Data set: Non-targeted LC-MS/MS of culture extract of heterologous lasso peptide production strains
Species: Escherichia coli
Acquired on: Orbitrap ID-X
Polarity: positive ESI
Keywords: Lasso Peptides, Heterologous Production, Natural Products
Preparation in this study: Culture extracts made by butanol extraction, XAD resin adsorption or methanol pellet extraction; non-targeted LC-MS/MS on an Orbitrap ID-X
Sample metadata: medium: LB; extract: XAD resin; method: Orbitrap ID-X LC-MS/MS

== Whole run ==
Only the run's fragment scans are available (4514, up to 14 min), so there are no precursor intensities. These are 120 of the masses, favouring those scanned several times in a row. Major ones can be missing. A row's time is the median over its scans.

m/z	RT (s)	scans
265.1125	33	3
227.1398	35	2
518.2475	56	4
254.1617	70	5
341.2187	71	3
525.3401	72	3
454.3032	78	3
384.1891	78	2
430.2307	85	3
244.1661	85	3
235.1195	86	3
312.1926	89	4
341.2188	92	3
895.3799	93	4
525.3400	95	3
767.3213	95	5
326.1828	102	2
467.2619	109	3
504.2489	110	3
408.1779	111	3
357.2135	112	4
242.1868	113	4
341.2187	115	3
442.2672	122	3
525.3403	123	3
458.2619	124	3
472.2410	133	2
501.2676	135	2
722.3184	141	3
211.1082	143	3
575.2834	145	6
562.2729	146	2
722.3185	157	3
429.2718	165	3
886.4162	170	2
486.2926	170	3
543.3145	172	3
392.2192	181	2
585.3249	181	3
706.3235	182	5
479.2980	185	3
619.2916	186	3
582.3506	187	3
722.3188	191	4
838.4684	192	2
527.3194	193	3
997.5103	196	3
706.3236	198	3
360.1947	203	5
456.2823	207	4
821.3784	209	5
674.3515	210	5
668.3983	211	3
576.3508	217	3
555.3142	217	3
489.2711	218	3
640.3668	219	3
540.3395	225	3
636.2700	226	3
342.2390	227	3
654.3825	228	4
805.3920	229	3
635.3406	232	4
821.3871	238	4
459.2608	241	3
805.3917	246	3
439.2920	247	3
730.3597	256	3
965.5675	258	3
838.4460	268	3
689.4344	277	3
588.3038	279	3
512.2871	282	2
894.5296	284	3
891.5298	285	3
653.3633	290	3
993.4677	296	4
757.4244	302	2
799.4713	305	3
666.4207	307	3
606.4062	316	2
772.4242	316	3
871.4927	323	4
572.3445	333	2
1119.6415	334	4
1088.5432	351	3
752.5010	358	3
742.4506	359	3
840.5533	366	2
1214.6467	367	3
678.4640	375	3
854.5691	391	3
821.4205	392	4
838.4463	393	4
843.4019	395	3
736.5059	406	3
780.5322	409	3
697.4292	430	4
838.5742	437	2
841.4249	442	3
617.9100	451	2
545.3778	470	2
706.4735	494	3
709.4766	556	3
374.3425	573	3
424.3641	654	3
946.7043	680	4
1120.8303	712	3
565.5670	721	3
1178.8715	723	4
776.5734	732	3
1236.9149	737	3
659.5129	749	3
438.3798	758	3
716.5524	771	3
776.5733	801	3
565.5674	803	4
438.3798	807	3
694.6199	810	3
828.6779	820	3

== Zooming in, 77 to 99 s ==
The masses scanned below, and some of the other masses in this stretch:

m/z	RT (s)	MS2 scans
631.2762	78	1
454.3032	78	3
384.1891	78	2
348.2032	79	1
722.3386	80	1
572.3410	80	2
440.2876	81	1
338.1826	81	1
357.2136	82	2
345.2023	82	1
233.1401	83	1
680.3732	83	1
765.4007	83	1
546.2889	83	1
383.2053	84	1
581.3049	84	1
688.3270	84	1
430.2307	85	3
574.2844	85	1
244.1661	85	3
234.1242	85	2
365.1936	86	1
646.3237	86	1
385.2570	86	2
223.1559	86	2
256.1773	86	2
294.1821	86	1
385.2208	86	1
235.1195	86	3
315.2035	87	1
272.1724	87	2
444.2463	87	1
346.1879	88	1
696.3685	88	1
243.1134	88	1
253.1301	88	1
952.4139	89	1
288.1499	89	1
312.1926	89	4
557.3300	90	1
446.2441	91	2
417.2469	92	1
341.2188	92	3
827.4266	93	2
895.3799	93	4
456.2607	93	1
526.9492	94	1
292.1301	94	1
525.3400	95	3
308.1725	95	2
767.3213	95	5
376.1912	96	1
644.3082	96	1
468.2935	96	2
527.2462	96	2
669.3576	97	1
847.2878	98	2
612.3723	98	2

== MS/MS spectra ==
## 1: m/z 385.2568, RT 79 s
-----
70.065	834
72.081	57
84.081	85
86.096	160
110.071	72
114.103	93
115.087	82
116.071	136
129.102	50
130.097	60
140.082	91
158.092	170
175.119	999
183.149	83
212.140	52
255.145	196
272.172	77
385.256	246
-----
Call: Ion C17H33N6O4+, likely [M+H]+ of C17H32N6O4; structure open. Likely class: Polypeptides.
Candidates for C17H32N6O4 [M+H]+, with the chance of each:
  0.18 leucylprolylarginine, CC(C)CC(N)C(=O)N1CCCC1C(=O)NC(CCCN=C(N)N)C(=O)O
  0.12 Ile-Pro-Arg, CCC(C)C(N)C(=O)N1CCCC1C(=O)NC(CCCN=C(N)N)C(=O)O
  0.70 none of these
Assigned peaks:
  m/z 385.256 C17H33N6O4+ (precursor)
  m/z 272.172 C11H22N5O3+ (C6H11NO lost)
  m/z 255.145 C11H19N4O3+ (C6H14N2O lost)
  m/z 212.140 C10H18N3O2+ (C7H15N3O2 lost)
  m/z 183.149 C10H19N2O+
  m/z 175.119 C6H15N4O2+
  m/z 158.092 C6H12N3O2+
  m/z 140.082 C6H10N3O+
  m/z 130.097 C5H12N3O+
  m/z 129.102 C6H13N2O+
  m/z 116.071 C5H10NO2+
  m/z 115.087 C5H11N2O+
  m/z 114.103 C5H12N3+
  m/z 110.071 C5H8N3+
  m/z 86.096 C5H12N+
  m/z 84.081 C5H10N+
  m/z 72.081 C4H10N+
  m/z 70.065 C4H8N+

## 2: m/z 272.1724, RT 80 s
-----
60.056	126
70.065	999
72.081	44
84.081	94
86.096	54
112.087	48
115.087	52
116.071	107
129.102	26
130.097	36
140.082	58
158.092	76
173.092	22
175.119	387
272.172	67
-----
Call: Ion C11H22N5O3+, likely [M+H]+ of C11H21N5O3; structure open. Likely class: Carboxylic acids and derivatives.
Candidates for C11H21N5O3 [M+H]+, with the chance of each:
  0.40 NC(N)=NCCCC(N)C(=O)N1CCCC1C(=O)O
  0.07 Prolylarginine, N=C(N)NCCCC(NC(=O)C1CCCN1)C(=O)O
  0.53 none of these
Assigned peaks:
  m/z 272.172 C11H22N5O3+ (precursor)
  m/z 175.119 C6H15N4O2+ (C5H7NO lost)
  m/z 158.092 C6H12N3O2+ (C5H10N2O lost)
  m/z 140.082 C6H10N3O+ (C5H12N2O2 lost)
  m/z 116.071 C5H10NO2+ (C6H12N4O lost)
  m/z 115.087 C5H11N2O+ (C6H11N3O2 lost)
  m/z 112.087 C5H10N3+ (C6H12N2O3 lost)
  m/z 86.096 C5H12N+ (C6H10N4O3 lost)
  m/z 84.081 C5H10N+ (C6H12N4O3 lost)
  m/z 72.081 C4H10N+
  m/z 70.065 C4H8N+

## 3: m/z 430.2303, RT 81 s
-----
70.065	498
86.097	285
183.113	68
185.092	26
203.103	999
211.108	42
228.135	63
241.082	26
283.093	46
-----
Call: Ion C18H32N5O7+, likely [M+H]+ of C18H31N5O7; structure open. Likely class: Polypeptides.
Candidates for C18H31N5O7 [M+H]+, with the chance of each:
  0.14 CCC(C)C(N)C(=O)NC(CC(N)=O)C(=O)N1CCCC1C(=O)NC(CO)C(=O)O (in silico)
  0.86 none of these
Assigned peaks:
  m/z 283.093 C12H15N2O6+ (C6H17N3O lost)
  m/z 228.135 C10H18N3O3+
  m/z 211.108 C10H15N2O3+
  m/z 203.103 C8H15N2O4+
  m/z 183.113 C9H15N2O2+
  m/z 86.097 C5H12N+
  m/z 70.065 C4H8N+

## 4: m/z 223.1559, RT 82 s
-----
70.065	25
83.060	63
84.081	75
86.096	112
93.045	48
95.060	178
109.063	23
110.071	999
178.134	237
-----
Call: The ion is C11H19N4O+. Likely class: Carboxylic acids and derivatives.
Assigned peaks:
  m/z 178.134 C10H16N3+ (CH3NO lost)
  m/z 110.071 C5H8N3+ (C6H11NO lost)
  m/z 95.060 C5H7N2+ (C6H12N2O lost)
  m/z 93.045 C5H5N2+ (C6H14N2O lost)
  m/z 86.096 C5H12N+ (C6H7N3O lost)
  m/z 84.081 C5H10N+ (C6H9N3O lost)
  m/z 83.060 C4H7N2+ (C7H12N2O lost)

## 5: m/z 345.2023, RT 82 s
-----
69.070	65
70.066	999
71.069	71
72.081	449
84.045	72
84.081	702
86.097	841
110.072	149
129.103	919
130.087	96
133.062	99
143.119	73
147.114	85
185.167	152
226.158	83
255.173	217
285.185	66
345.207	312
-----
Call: Fragments with one fitting formula: 86.097 C5H12N+, 84.081 C5H10N+, 84.045 C4H6NO+, 72.081 C4H10N+, 70.066 C4H8N+, 69.070 C5H9+. Often a marker: 86.097 (leucine or isoleucine immonium), 84.081 (lysine or pipecolate immonium), 70.066 (proline immonium); isomers are possible.

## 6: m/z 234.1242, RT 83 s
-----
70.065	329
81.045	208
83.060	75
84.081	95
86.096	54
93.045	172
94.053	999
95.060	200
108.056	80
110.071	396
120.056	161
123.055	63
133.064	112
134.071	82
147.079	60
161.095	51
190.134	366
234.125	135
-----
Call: Ion C12H16N3O2+, likely [M+H]+ of C12H15N3O2; structure open.
Assigned peaks:
  m/z 234.125 C12H16N3O2+ (precursor)
  m/z 190.134 C11H16N3+ (CO2 lost)
  m/z 134.071 C7H8N3+ (C5H8O2 lost)
  m/z 133.064 C7H7N3+•
  m/z 123.055 C6H7N2O+ (C6H9NO lost)
  m/z 120.056 C6H6N3+ (C6H10O2 lost)
  m/z 110.071 C5H8N3+ (C7H8O2 lost)
  m/z 108.056 C5H6N3+ (C7H10O2 lost)
  m/z 95.060 C5H7N2+ (C7H9NO2 lost)
  m/z 94.053 C5H6N2+•
  m/z 93.045 C5H5N2+ (C7H11NO2 lost)
  m/z 86.096 C5H12N+ (C7H4N2O2 lost)
  m/z 84.081 C5H10N+ (C7H6N2O2 lost)
  m/z 83.060 C4H7N2+ (C8H9NO2 lost)
  m/z 81.045 C4H5N2+ (C8H11NO2 lost)
  m/z 70.065 C4H8N+ (C8H8N2O2 lost)

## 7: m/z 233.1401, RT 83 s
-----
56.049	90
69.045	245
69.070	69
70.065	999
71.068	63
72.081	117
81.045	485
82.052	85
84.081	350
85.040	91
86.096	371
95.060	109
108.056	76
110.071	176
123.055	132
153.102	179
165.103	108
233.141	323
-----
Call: Ion formula probably C12H17N4O+.
Assigned peaks:
  m/z 233.141 C12H17N4O+ (precursor)
  m/z 165.103 C9H13N2O+ (C3H4N2 lost)
  m/z 153.102 C8H13N2O+ (C4H4N2 lost)
  m/z 123.055 C6H7N2O+ (C6H10N2 lost)
  m/z 110.071 C5H8N3+ (C7H9NO lost)
  m/z 108.056 C5H6N3+ (C7H11NO lost)
  m/z 95.060 C5H7N2+ (C7H10N2O lost)
  m/z 86.096 C5H12N+ (C7H5N3O lost)
  m/z 85.040 C3H5N2O+ (C9H12N2 lost)
  m/z 84.081 C5H10N+ (C7H7N3O lost)
  m/z 81.045 C4H5N2+ (C8H12N2O lost)
  m/z 72.081 C4H10N+ (C8H7N3O lost)
  m/z 70.065 C4H8N+ (C8H9N3O lost)
  m/z 69.070 C5H9+ (C7H8N4O lost)
  m/z 69.045 C3H5N2+ (C9H12N2O lost)
  m/z 56.049 C3H6N+ (C9H11N3O lost)

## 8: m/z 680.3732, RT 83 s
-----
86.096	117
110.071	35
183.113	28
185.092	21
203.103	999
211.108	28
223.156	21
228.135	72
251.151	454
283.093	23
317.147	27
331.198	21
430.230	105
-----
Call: Ion C30H50N9O9+, likely [M+H]+ of C30H49N9O9; structure open. Likely class: Polypeptides.
Assigned peaks:
  m/z 251.151 C12H19N4O2+
  m/z 228.135 C10H18N3O3+
  m/z 203.103 C8H15N2O4+
  m/z 86.096 C5H12N+

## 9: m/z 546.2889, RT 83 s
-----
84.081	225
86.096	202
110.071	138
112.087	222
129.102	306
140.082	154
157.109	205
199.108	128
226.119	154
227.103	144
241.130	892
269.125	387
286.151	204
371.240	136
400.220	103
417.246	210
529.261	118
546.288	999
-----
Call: Ion C22H40N7O9+, likely [M+H]+ of C22H39N7O9; structure open.
Assigned peaks:
  m/z 546.288 C22H40N7O9+ (precursor)
  m/z 529.261 C22H37N6O9+ (NH3 lost)
  m/z 417.246 C17H33N6O6+ (C5H7NO3 lost)
  m/z 400.220 C17H30N5O6+ (C5H10N2O3 lost)
  m/z 286.151 C11H20N5O4+
  m/z 269.125 C11H17N4O4+
  m/z 241.130 C10H17N4O3+
  m/z 227.103 C10H15N2O4+
  m/z 226.119 C10H16N3O3+
  m/z 199.108 C9H15N2O3+
  m/z 157.109 C6H13N4O+
  m/z 140.082 C6H10N3O+
  m/z 129.102 C6H13N2O+
  m/z 112.087 C5H10N3+
  m/z 110.071 C5H8N3+
  m/z 86.096 C5H12N+
  m/z 84.081 C5H10N+

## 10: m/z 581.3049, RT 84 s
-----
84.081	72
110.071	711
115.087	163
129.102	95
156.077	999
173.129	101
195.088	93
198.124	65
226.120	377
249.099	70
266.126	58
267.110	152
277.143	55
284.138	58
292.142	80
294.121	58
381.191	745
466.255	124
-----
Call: Fragments with one fitting formula: 129.102 C6H13N2O+, 115.087 C5H11N2O+, 110.071 C5H8N3+, 84.081 C5H10N+. Often a marker: 110.071 (histidine immonium); isomers are possible.

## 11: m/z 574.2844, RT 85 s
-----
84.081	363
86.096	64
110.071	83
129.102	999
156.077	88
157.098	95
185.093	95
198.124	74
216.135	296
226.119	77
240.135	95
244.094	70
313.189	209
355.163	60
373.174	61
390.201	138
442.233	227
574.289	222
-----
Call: Fragments with one fitting formula: 157.098 C7H13N2O2+, 156.077 C6H10N3O2+, 129.102 C6H13N2O+, 110.071 C5H8N3+, 86.096 C5H12N+, 84.081 C5H10N+. Often a marker: 84.081 (lysine or pipecolate immonium); isomers are possible.

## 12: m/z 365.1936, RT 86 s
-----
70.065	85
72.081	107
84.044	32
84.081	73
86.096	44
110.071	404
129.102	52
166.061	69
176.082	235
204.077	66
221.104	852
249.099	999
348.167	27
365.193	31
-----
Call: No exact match. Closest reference: Thyrotropin releasing hormone, N=C(O)C1CCCN1C(=O)C(Cc1cnc[nH]1)N=C(O)C1CCC(O)=N1 ([M+H]+ 363.1775), shifted by +2.0157 (+H2). 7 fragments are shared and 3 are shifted. That gives C16H24N6O4 ([M+H]+). Probably two more hydrogens (a reduced form); the site is not known. The link is tentative.
Assigned peaks:
  m/z 365.193 C16H25N6O4+ (precursor)
  m/z 249.099 C11H13N4O3+ (C5H12N2O lost)
  m/z 221.104 C10H13N4O2+ (C6H12N2O2 lost)
  m/z 204.077 C10H10N3O2+ (C6H15N3O2 lost)
  m/z 176.082 C9H10N3O+ (C7H15N3O3 lost)
  m/z 166.061 C7H8N3O2+ (C9H17N3O2 lost)
  m/z 110.071 C5H8N3+
  m/z 84.044 C4H6NO+
  m/z 72.081 C4H10N+
  m/z 70.065 C4H8N+

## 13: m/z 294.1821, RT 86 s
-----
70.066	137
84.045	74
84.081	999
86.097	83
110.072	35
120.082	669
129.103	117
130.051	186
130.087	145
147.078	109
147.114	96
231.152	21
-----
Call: Tentatively Lysylphenylalanine, NCCCCC(N)C(=O)NC(Cc1ccccc1)C(=O)O or a related isomer (C15H23N3O3, [M+H]+). Likely class: Carboxylic acids and derivatives. A better scan would help confirm this.
Assigned peaks:
  m/z 130.087 C6H12NO2+ (C9H12N2O lost)
  m/z 130.051 C5H8NO3+ (C10H16N2 lost)
  m/z 129.103 C6H13N2O+ (C9H11NO2 lost)
  m/z 120.082 C8H10N+ (C7H14N2O3 lost)
  m/z 86.097 C5H12N+
  m/z 84.081 C5H10N+
  m/z 84.045 C4H6NO+
  m/z 70.066 C4H8N+

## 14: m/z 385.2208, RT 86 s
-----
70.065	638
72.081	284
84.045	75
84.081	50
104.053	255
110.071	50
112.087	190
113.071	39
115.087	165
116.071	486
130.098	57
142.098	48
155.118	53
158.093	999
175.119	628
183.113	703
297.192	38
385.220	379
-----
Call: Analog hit: Pyroglutamylisoleucylarginine | CCC(C)C(NC(=O)C1CCC(=O)N1)C(=O)NC(CCCN=C(N)N)C(=O)O | [M+H]+ | delta -14.0157 | -CH2. (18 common, 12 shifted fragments) Likely C16H28N6O5, observed as [M+H]+. Probably one CH2 fewer (demethylated form or lower homolog); the site is not known. The scaffold is a hypothesis.
Assigned peaks:
  m/z 385.220 C16H29N6O5+ (precursor)
  m/z 297.192 C14H25N4O3+ (C2H4N2O2 lost)
  m/z 183.113 C9H15N2O2+
  m/z 175.119 C6H15N4O2+
  m/z 158.093 C6H12N3O2+
  m/z 155.118 C8H15N2O+
  m/z 142.098 C6H12N3O+
  m/z 130.098 C5H12N3O+
  m/z 116.071 C5H10NO2+
  m/z 115.087 C5H11N2O+
  m/z 113.071 C5H9N2O+
  m/z 112.087 C5H10N3+
  m/z 110.071 C5H8N3+
  m/z 84.081 C5H10N+
  m/z 84.045 C4H6NO+
  m/z 72.081 C4H10N+
  m/z 70.065 C4H8N+

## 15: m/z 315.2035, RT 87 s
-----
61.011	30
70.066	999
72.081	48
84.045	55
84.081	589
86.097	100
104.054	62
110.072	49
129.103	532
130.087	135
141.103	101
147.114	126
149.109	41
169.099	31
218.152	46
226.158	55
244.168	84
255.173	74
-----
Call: Likely alanylprolyllysine, CC(N)C(=O)N1CCCC1C(=O)NC(CCCCN)C(=O)O or a close isomer (C14H26N4O4, [M+H]+). Likely class: Polypeptides.
Assigned peaks:
  m/z 130.087 C6H12NO2+ (C8H15N3O2 lost)
  m/z 129.103 C6H13N2O+ (C8H14N2O3 lost)
  m/z 110.072 C5H8N3+
  m/z 86.097 C5H12N+
  m/z 84.081 C5H10N+
  m/z 84.045 C4H6NO+
  m/z 72.081 C4H10N+
  m/z 70.066 C4H8N+

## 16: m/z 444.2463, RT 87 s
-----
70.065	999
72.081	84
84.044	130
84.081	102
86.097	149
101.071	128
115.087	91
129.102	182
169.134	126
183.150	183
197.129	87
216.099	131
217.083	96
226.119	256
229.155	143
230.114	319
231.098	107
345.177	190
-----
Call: Ion C19H34N5O7+, likely [M+H]+ of C19H33N5O7; structure open.
Candidates for C19H33N5O7 [M+H]+, with the chance of each:
  0.12 CC(C)C(N)C(=O)N1CCCC1C(=O)NC(CCC(N)=O)C(=O)NC(C(=O)O)C(C)O (in silico)
  0.88 none of these
Assigned peaks:
  m/z 345.177 C14H25N4O6+ (C5H9NO lost)
  m/z 231.098 C9H15N2O5+
  m/z 230.114 C9H16N3O4+
  m/z 229.155 C11H21N2O3+
  m/z 226.119 C10H16N3O3+
  m/z 217.083 C8H13N2O5+
  m/z 216.099 C8H14N3O4+
  m/z 197.129 C10H17N2O2+
  m/z 183.150 C10H19N2O+
  m/z 169.134 C9H17N2O+
  m/z 129.102 C6H13N2O+
  m/z 115.087 C5H11N2O+
  m/z 101.071 C4H9N2O+
  m/z 86.097 C5H12N+
  m/z 84.081 C5H10N+
  m/z 84.044 C4H6NO+
  m/z 72.081 C4H10N+
  m/z 70.065 C4H8N+

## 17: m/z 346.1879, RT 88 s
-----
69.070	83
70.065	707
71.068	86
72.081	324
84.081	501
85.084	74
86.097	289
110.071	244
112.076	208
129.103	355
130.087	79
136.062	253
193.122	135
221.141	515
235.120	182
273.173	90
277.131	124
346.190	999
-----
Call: Ion formula probably C17H24N5O3+.
Assigned peaks:
  m/z 346.190 C17H24N5O3+ (precursor)
  m/z 193.122 C12H17O2+ (C5H7N5O lost)
  m/z 136.062 C5H6N5+
  m/z 130.087 C6H12NO2+
  m/z 129.103 C6H13N2O+
  m/z 112.076 C6H10NO+
  m/z 110.071 C5H8N3+
  m/z 86.097 C5H12N+
  m/z 84.081 C5H10N+
  m/z 72.081 C4H10N+
  m/z 70.065 C4H8N+
  m/z 69.070 C5H9+

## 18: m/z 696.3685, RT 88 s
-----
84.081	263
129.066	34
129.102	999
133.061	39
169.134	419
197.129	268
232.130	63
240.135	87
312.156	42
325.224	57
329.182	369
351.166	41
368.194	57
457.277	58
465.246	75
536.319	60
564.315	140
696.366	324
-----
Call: Ion C30H50N9O10+, likely [M+H]+ of C30H49N9O10; structure open. Likely class: Polypeptides.
Candidates for C30H49N9O10 [M+H]+, with the chance of each:
  0.14 CC(C)C(NC(=O)C1CCCN1C(=O)C(CCCCN)NC(=O)C(CCC(N)=O)NC(=O)C1CCC(=O)N1)C(=O)NC(CC(N)=O)C(=O)O (in silico)
  0.86 none of these
Assigned peaks:
  m/z 696.366 C30H50N9O10+ (precursor)
  m/z 564.315 C26H42N7O7+ (C4H8N2O3 lost)
  m/z 325.224 C16H29N4O3+
  m/z 240.135 C11H18N3O3+
  m/z 197.129 C10H17N2O2+
  m/z 169.134 C9H17N2O+
  m/z 129.102 C6H13N2O+
  m/z 84.081 C5H10N+

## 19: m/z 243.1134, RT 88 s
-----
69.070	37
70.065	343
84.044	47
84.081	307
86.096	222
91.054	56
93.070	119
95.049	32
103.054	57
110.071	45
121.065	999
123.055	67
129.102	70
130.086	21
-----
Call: The ion is C14H15N2O2+.
Assigned peaks:
  m/z 123.055 C6H7N2O+ (C8H8O lost)
  m/z 121.065 C8H9O+ (C6H6N2O lost)
  m/z 103.054 C8H7+ (C6H8N2O2 lost)
  m/z 93.070 C7H9+ (C7H6N2O2 lost)
  m/z 91.054 C7H7+ (C7H8N2O2 lost)
  m/z 84.081 C5H10N+ (C9H5NO2 lost)
  m/z 84.044 C4H6NO+ (C10H9NO lost)
  m/z 70.065 C4H8N+ (C10H7NO2 lost)

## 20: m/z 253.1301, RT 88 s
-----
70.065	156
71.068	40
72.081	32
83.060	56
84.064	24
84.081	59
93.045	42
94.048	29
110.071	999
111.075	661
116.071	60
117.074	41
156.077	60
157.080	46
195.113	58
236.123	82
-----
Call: Ion C11H17N4O3+, likely [M+H]+ of C11H16N4O3; structure open. Likely class: Carboxylic acids and derivatives.
Candidates for C11H16N4O3 [M+H]+, with the chance of each:
  0.52 Pro-His, O=C(O)C(Cc1cnc[nH]1)NC(=O)C1CCCN1
  0.12 Histidylproline, NC(Cc1c[nH]cn1)C(=O)N1CCCC1C(=O)O
  0.36 none of these
Assigned peaks:
  m/z 195.113 C10H15N2O2+ (CH2N2O lost)
  m/z 156.077 C6H10N3O2+ (C5H7NO lost)
  m/z 116.071 C5H10NO2+ (C6H7N3O lost)
  m/z 110.071 C5H8N3+ (C6H9NO3 lost)
  m/z 93.045 C5H5N2+ (C6H12N2O3 lost)
  m/z 84.081 C5H10N+ (C6H7N3O3 lost)
  m/z 83.060 C4H7N2+ (C7H10N2O3 lost)
  m/z 70.065 C4H8N+ (C7H9N3O3 lost)

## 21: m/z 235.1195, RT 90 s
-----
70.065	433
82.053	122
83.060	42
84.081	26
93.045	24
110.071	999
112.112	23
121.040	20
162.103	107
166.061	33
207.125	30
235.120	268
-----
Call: Cyclo(his-pro), C11H14N4O2, [M+H]+, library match (level 2). SMILES O=C1NC(Cc2cnc[nH]2)C(=O)N2CCCC12 A positional isomer or stereoisomer could give the same spectrum. Class: Organic acids and derivatives > Carboxylic acids and derivatives.
Assigned peaks:
  m/z 235.120 C11H15N4O2+ (precursor)
  m/z 207.125 C10H15N4O+ (CO lost)
  m/z 166.061 C7H8N3O2+ (C4H7N lost)
  m/z 162.103 C9H12N3+ (C2H3NO2 lost)
  m/z 121.040 C6H5N2O+ (C5H10N2O lost)
  m/z 110.071 C5H8N3+ (C6H7NO2 lost)
  m/z 93.045 C5H5N2+ (C6H10N2O2 lost)
  m/z 83.060 C4H7N2+ (C7H8N2O2 lost)
  m/z 70.065 C4H8N+ (C7H7N3O2 lost)

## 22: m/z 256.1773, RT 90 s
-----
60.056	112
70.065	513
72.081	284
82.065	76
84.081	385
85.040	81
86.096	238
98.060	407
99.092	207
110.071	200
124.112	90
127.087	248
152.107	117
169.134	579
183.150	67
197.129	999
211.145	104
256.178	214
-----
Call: Ion C11H22N5O2+, likely [M+H]+ of C11H21N5O2; structure open. Likely class: Carboxylic acids and derivatives.
Candidates for C11H21N5O2 [M+H]+, with the chance of each:
  0.20 CC(C)C1NC(=O)C(CCCNC(=N)N)NC1=O (in silico)
  0.80 none of these
Assigned peaks:
  m/z 256.178 C11H22N5O2+ (precursor)
  m/z 197.129 C10H17N2O2+ (CH5N3 lost)
  m/z 183.150 C10H19N2O+ (CH3N3O lost)
  m/z 169.134 C9H17N2O+ (C2H5N3O lost)
  m/z 152.107 C9H14NO+ (C2H8N4O lost)
  m/z 127.087 C6H11N2O+ (C5H11N3O lost)
  m/z 124.112 C8H14N+ (C3H8N4O2 lost)
  m/z 110.071 C5H8N3+ (C6H14N2O2 lost)
  m/z 99.092 C5H11N2+ (C6H11N3O2 lost)
  m/z 98.060 C5H8NO+ (C6H14N4O lost)
  m/z 86.096 C5H12N+ (C6H10N4O2 lost)
  m/z 85.040 C3H5N2O+ (C8H17N3O lost)
  m/z 84.081 C5H10N+ (C6H12N4O2 lost)
  m/z 82.065 C5H8N+ (C6H14N4O2 lost)
  m/z 72.081 C4H10N+ (C7H12N4O2 lost)
  m/z 70.065 C4H8N+ (C7H14N4O2 lost)

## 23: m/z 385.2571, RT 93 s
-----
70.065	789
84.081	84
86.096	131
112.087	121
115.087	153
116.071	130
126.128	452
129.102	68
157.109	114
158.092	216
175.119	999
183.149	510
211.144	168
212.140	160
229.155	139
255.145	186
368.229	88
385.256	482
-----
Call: Ion C17H33N6O4+, likely [M+H]+ of C17H32N6O4; structure open. Likely class: Polypeptides.
Candidates for C17H32N6O4 [M+H]+, with the chance of each:
  0.18 leucylprolylarginine, CC(C)CC(N)C(=O)N1CCCC1C(=O)NC(CCCN=C(N)N)C(=O)O
  0.12 Ile-Pro-Arg, CCC(C)C(N)C(=O)N1CCCC1C(=O)NC(CCCN=C(N)N)C(=O)O
  0.70 none of these
Assigned peaks:
  m/z 385.256 C17H33N6O4+ (precursor)
  m/z 368.229 C17H30N5O4+ (NH3 lost)
  m/z 255.145 C11H19N4O3+ (C6H14N2O lost)
  m/z 229.155 C11H21N2O3+ (C6H12N4O lost)
  m/z 212.140 C10H18N3O2+ (C7H15N3O2 lost)
  m/z 211.144 C11H19N2O2+ (C6H14N4O2 lost)
  m/z 183.149 C10H19N2O+
  m/z 175.119 C6H15N4O2+
  m/z 158.092 C6H12N3O2+
  m/z 157.109 C6H13N4O+
  m/z 129.102 C6H13N2O+
  m/z 126.128 C8H16N+
  m/z 116.071 C5H10NO2+
  m/z 115.087 C5H11N2O+
  m/z 112.087 C5H10N3+
  m/z 86.096 C5H12N+
  m/z 84.081 C5H10N+
  m/z 70.065 C4H8N+

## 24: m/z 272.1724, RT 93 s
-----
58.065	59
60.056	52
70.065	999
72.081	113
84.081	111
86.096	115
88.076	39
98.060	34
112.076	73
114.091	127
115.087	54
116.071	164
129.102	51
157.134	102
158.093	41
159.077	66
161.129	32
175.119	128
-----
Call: Ion C11H22N5O3+, likely [M+H]+ of C11H21N5O3; structure open. Likely class: Carboxylic acids and derivatives.
Candidates for C11H21N5O3 [M+H]+, with the chance of each:
  0.40 NC(N)=NCCCC(N)C(=O)N1CCCC1C(=O)O
  0.07 Prolylarginine, N=C(N)NCCCC(NC(=O)C1CCCN1)C(=O)O
  0.53 none of these
Assigned peaks:
  m/z 175.119 C6H15N4O2+ (C5H7NO lost)
  m/z 159.077 C6H11N2O3+ (C5H11N3 lost)
  m/z 158.093 C6H12N3O2+ (C5H10N2O lost)
  m/z 157.134 C8H17N2O+ (C3H5N3O2 lost)
  m/z 129.102 C6H13N2O+ (C5H9N3O2 lost)
  m/z 116.071 C5H10NO2+ (C6H12N4O lost)
  m/z 115.087 C5H11N2O+ (C6H11N3O2 lost)
  m/z 114.091 C6H12NO+ (C5H10N4O2 lost)
  m/z 112.076 C6H10NO+ (C5H12N4O2 lost)
  m/z 86.096 C5H12N+ (C6H10N4O3 lost)
  m/z 84.081 C5H10N+ (C6H12N4O3 lost)
  m/z 72.081 C4H10N+
  m/z 70.065 C4H8N+
  m/z 58.065 C3H8N+

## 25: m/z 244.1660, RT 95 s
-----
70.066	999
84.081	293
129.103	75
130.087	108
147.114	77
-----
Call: The ion is C11H22N3O3+. Likely class: Carboxylic acids and derivatives. Possibly formed in the source.
Assigned peaks:
  m/z 84.081 C5H10N+ (C6H12N2O3 lost)
  m/z 70.066 C4H8N+ (C7H14N2O3 lost)

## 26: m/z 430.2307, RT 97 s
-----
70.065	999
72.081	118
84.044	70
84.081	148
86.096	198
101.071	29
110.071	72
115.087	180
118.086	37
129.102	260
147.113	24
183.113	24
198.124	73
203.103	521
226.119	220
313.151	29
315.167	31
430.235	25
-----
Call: Ion C18H32N5O7+, likely [M+H]+ of C18H31N5O7; structure open.
Assigned peaks:
  m/z 430.235 C18H32N5O7+ (precursor)
  m/z 226.119 C10H16N3O3+
  m/z 203.103 C8H15N2O4+
  m/z 198.124 C9H16N3O2+
  m/z 129.102 C6H13N2O+
  m/z 115.087 C5H11N2O+
  m/z 110.071 C5H8N3+
  m/z 86.096 C5H12N+
  m/z 84.081 C5H10N+
  m/z 84.044 C4H6NO+
  m/z 72.081 C4H10N+
  m/z 70.065 C4H8N+

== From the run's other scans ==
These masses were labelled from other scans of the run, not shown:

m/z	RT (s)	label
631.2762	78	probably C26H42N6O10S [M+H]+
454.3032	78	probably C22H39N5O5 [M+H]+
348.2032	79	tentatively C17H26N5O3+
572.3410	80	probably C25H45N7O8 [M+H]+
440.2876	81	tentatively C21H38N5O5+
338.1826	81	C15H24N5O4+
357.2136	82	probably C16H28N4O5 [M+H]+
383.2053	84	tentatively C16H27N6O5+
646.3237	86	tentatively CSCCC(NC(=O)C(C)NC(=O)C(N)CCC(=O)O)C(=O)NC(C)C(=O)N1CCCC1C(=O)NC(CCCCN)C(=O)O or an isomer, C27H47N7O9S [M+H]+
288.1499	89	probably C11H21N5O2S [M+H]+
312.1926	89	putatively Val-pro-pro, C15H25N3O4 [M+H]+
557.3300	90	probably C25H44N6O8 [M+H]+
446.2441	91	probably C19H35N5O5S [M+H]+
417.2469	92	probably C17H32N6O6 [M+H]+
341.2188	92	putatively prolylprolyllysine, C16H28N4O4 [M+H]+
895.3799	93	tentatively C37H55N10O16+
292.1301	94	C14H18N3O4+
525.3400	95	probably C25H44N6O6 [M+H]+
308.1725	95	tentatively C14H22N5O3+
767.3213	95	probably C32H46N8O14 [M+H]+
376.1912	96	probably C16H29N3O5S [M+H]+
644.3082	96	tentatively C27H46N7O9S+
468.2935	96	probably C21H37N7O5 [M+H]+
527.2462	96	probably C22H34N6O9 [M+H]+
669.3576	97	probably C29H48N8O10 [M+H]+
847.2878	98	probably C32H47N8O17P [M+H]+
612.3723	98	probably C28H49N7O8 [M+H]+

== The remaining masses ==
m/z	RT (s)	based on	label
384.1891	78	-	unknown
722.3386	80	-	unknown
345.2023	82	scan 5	unknown
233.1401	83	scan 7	tentatively C12H17N4O+
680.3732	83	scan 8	probably C30H49N9O9 [M+H]+
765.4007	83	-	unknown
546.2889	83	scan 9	probably C22H39N7O9 [M+H]+
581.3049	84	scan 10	unknown
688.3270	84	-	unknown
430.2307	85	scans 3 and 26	probably C18H31N5O7 [M+H]+
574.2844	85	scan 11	unknown
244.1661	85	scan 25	C11H22N3O3+
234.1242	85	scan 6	probably C12H15N3O2 [M+H]+
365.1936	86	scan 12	probably C16H24N6O4 [M+H]+
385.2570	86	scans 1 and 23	probably C17H32N6O4 [M+H]+
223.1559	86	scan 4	C11H19N4O+
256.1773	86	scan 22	probably C11H21N5O2 [M+H]+
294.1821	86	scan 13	tentatively Lysylphenylalanine or an isomer, C15H23N3O3 [M+H]+
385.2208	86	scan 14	probably C16H28N6O5 [M+H]+
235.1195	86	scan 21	putatively Cyclo(his-pro), C11H14N4O2 [M+H]+
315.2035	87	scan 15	likely alanylprolyllysine or an isomer, C14H26N4O4 [M+H]+
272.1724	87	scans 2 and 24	probably C11H21N5O3 [M+H]+
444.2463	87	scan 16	probably C19H33N5O7 [M+H]+
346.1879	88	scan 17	tentatively C17H24N5O3+
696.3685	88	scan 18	probably C30H49N9O10 [M+H]+
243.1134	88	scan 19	C14H15N2O2+
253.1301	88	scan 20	probably C11H16N4O3 [M+H]+
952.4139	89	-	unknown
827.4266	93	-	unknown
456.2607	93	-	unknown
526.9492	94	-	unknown